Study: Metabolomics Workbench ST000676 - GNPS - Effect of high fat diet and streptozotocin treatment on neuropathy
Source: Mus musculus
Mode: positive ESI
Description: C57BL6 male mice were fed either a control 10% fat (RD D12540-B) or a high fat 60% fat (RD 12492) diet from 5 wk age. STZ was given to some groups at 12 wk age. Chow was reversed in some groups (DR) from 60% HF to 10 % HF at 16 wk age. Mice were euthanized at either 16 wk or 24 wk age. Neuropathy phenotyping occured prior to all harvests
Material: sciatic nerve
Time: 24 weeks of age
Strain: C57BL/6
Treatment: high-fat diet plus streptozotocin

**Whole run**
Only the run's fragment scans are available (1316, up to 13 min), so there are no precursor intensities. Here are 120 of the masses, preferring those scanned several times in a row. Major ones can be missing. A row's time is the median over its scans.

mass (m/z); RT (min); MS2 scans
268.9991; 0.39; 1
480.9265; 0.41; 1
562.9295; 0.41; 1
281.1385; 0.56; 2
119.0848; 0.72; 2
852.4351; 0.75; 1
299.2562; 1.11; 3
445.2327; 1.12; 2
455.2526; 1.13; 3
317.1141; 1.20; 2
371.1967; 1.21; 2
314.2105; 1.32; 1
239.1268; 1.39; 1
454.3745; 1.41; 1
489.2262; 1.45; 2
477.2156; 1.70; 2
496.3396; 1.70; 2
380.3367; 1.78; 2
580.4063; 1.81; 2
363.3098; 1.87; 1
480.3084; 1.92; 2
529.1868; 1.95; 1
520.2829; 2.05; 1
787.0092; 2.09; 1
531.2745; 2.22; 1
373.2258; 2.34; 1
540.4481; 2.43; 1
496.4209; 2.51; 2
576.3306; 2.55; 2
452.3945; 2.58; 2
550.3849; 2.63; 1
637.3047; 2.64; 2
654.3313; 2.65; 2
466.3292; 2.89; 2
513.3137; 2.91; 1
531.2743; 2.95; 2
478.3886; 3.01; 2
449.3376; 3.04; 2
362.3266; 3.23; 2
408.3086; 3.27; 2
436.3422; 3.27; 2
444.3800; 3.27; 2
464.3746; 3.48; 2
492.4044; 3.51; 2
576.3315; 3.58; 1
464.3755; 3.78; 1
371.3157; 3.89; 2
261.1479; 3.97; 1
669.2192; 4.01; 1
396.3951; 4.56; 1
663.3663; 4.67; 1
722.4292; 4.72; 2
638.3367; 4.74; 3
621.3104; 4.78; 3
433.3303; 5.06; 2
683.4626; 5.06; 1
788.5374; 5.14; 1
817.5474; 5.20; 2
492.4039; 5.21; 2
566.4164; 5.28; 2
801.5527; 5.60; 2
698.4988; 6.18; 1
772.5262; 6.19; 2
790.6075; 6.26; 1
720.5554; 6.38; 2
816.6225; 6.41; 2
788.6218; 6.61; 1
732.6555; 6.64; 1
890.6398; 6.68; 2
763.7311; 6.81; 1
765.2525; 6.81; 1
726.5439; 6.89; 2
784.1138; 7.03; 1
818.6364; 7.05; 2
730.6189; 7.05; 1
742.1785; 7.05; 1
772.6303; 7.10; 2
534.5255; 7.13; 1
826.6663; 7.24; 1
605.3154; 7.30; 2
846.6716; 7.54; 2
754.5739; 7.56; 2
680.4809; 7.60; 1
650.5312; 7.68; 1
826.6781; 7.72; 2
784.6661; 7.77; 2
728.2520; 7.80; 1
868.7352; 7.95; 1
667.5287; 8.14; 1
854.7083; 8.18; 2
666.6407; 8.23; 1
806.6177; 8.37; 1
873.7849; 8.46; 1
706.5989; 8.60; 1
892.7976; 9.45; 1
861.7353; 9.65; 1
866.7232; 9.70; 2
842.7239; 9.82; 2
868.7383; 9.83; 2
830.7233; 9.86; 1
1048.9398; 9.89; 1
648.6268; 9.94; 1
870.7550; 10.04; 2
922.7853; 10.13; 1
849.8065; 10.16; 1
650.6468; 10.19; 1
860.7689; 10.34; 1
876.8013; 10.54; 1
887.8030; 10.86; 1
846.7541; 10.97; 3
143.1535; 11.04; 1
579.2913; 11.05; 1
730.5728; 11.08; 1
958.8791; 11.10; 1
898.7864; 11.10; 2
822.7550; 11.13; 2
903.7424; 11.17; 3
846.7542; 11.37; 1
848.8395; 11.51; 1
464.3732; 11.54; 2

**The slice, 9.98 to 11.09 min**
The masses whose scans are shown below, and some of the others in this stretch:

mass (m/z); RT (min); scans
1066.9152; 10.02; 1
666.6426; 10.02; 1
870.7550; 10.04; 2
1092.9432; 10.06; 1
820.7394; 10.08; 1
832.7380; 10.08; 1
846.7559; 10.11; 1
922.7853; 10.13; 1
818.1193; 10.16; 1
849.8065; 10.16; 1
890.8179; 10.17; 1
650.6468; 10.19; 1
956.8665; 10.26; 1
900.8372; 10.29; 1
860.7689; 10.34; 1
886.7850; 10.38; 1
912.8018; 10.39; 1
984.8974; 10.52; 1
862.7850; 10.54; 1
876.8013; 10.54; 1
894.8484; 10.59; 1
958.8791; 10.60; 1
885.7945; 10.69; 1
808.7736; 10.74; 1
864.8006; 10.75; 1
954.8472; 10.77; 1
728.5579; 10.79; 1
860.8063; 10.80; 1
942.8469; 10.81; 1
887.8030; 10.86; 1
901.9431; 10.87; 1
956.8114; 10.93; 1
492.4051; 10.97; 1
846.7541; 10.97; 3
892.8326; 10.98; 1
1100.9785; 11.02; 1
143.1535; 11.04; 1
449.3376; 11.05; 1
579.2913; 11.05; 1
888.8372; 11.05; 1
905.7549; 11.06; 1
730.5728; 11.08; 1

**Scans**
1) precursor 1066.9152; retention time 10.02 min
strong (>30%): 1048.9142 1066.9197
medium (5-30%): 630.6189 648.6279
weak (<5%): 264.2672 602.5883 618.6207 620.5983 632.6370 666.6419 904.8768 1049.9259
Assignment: [M+H]+ of C64H123NO10; a weak lead is CCCCCCCCCCCC=CC(O)C(COC1OC(CO)C(O)C(O)C1OC(=O)CCCCCCCCCCCCCCC)NC(=O)C(O)CCCCCCCCCCCCCCCCCCCCCCCC or something close to it. (p = 0.53). Class: Sphingolipids.
Peak formulas, by exact mass: 630.6189 C42H80NO2+; 648.6279 C42H82NO3+; 1048.9142 C64H122NO9+; 1066.9197 C64H124NO10+ precursor

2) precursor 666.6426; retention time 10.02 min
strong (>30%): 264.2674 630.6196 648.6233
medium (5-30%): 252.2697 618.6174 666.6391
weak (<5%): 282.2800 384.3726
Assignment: Ion formula probably C42H84NO4+. This ion alone may not settle the call.

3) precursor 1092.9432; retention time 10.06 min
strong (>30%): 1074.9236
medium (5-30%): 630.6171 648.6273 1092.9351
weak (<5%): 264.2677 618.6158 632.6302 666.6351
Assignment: C66H126NO10+; most likely C66H125NO10 as [M+H]+. No structure assigned. (p = 0.99). Class: Sphingolipids.
Chance of each structure for C66H125NO10 [M+H]+: CCCCCCC=CCCCCCCCCCC(=O)OC1C(OCC(NC(=O)C(O)CCCCCCCCCCCCCCCCCCCCCC)C(O)C=CCCCCCCCCCCCCC)OC(CO)C(O)C1O: 0.15; other: 0.85
Peak formulas, by exact mass: 630.6171 C42H80NO2+; 648.6273 C42H82NO3+; 1074.9236 C66H124NO9+; 1092.9351 C66H126NO10+ precursor

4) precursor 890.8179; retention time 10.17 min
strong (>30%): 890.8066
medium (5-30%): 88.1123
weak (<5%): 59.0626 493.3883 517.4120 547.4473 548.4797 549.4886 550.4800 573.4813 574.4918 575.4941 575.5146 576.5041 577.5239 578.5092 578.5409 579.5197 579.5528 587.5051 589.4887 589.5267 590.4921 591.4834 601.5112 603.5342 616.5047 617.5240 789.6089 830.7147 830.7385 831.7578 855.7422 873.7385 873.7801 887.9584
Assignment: Composition C56H108NO6+; not identified further.

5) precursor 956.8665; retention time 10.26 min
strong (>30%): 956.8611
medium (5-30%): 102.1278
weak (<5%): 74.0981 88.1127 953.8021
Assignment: Ion formula probably C61H114NO6+. A better scan would help confirm this. (p = 0.71)

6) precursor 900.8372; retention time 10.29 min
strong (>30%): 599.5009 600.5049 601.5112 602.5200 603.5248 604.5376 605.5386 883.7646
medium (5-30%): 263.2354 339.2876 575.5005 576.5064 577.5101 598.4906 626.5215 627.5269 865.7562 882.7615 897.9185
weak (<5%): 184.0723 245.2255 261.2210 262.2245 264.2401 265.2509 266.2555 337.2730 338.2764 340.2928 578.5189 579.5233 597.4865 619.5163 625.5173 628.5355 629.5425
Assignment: Ion formula probably C58H110NO5+. This ion alone may not settle the call.

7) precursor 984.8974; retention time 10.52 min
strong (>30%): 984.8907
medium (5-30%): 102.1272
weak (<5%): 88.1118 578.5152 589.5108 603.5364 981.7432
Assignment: Ion formula probably C63H118NO6+. (p = 0.87). Class: Glycerolipids.
Peak formulas, by exact mass: 603.5364 C39H71O4+; 984.8907 C63H118NO6+ precursor

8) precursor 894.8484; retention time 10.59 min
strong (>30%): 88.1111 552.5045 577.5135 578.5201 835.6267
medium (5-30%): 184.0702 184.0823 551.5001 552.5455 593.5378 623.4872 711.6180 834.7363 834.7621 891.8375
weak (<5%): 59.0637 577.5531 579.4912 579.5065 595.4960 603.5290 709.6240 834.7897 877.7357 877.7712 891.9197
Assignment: Composition C56H112NO6+; not identified further. A better scan would help confirm this.

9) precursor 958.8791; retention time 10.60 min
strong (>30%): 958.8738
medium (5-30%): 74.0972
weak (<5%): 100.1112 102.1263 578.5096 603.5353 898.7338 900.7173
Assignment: Ion formula probably C61H116NO6+.

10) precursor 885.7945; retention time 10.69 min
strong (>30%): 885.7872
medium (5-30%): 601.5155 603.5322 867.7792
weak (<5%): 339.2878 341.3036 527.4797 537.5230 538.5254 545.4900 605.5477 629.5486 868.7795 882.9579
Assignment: Ion formula probably C57H105O6+.
Peak formulas, by exact mass: 341.3036 C21H41O3+; 527.4797 C36H63O2+; 545.4900 C36H65O3+; 601.5155 C39H69O4+; 603.5322 C39H71O4+; 605.5477 C39H73O4+; 629.5486 C41H73O4+; 867.7792 C57H103O5+; 885.7872 C57H105O6+ precursor

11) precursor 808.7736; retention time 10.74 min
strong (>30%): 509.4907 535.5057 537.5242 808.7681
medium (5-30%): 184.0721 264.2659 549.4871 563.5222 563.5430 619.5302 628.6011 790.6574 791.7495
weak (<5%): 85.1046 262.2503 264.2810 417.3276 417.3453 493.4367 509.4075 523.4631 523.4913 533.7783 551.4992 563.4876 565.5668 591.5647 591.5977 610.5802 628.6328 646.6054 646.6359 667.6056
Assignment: C51H102NO5+; most likely C51H98O5 as [M+NH4]+. No structure assigned. (p = 0.82). Class: Glycerolipids. A better scan would help confirm this.
Peak formulas, by exact mass: 509.4907 C33H65O3+; 535.5057 C35H67O3+; 537.5242 C35H69O3+; 791.7495 C51H99O5+; 808.7681 C51H102NO5+ precursor

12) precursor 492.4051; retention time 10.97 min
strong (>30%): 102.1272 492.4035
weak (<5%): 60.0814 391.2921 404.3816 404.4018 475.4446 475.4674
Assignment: Ion formula probably C30H54NO4+. (p = 0.81)

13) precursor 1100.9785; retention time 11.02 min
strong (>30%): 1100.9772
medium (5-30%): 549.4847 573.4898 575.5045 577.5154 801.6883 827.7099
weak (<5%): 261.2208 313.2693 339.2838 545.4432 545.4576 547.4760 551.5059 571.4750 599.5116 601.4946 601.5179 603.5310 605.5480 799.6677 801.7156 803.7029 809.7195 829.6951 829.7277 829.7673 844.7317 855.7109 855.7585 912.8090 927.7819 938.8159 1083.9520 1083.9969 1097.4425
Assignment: Ion formula probably C69H130NO8+.

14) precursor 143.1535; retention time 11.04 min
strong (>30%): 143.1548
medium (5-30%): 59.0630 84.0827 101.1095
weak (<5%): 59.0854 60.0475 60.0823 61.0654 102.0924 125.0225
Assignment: Ion formula probably C8H19N2+. A better scan would help confirm this.

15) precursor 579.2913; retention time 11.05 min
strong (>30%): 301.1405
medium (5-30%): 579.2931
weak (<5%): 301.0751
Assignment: Composition C32H44NaO8+; not identified further. A better scan would help confirm this. (p = 0.90).
Peak formulas, by exact mass: 301.1405 C16H22NaO4+; 579.2931 C32H44NaO8+ precursor

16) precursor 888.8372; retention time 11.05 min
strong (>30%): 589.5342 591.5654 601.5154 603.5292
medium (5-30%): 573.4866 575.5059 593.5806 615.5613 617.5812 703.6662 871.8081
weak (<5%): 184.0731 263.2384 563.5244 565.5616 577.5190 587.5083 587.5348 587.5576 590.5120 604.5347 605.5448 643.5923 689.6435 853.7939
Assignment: Composition C57H110NO5+; not identified further. A better scan would help confirm this.

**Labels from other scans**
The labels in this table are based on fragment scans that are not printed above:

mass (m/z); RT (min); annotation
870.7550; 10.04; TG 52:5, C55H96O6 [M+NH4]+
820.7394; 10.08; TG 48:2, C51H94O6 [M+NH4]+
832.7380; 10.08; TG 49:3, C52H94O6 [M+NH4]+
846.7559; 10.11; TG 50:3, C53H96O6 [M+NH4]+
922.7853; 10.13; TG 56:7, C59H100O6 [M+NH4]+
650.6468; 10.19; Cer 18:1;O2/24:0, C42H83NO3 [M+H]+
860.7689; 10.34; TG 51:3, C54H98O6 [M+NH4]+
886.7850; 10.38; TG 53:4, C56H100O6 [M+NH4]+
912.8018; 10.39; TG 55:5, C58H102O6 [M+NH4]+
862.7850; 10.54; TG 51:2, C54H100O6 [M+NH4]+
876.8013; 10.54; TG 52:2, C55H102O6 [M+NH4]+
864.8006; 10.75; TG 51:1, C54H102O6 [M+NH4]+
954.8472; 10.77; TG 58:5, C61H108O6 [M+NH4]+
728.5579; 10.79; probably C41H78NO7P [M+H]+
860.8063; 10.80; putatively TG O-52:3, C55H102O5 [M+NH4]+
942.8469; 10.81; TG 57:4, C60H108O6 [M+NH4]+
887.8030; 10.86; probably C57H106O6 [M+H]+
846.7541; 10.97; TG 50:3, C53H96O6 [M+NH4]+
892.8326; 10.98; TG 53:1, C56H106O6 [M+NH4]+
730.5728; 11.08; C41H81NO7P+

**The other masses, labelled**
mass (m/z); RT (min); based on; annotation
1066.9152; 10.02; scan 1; tentatively CCCCCCCCCCCC=CC(O)C(COC1OC(CO)C(O)C(O)C1OC(=O)CCCCCCCCCCCCCCC)NC(=O)C(O)CCCCCCCCCCCCCCCCCCCCCCCC or an isomer, C64H123NO10 [M+H]+
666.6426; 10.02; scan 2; tentatively C42H84NO4+
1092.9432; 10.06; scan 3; probably C66H125NO10 [M+H]+
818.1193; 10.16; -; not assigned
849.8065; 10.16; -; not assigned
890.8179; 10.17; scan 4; probably C56H108NO6+
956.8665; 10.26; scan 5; tentatively C61H114NO6+
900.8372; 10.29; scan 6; tentatively C58H110NO5+
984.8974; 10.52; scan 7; tentatively C63H118NO6+
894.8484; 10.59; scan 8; probably C56H112NO6+
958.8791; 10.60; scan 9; tentatively C61H116NO6+
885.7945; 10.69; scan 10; tentatively C57H105O6+
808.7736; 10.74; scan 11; probably C51H98O5 [M+NH4]+
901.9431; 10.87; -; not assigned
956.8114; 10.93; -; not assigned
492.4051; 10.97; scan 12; tentatively C30H54NO4+
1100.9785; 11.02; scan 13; tentatively C69H130NO8+
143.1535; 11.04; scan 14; tentatively C8H19N2+
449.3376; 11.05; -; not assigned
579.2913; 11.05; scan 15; probably C32H44NaO8+
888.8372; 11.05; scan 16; probably C57H110NO5+
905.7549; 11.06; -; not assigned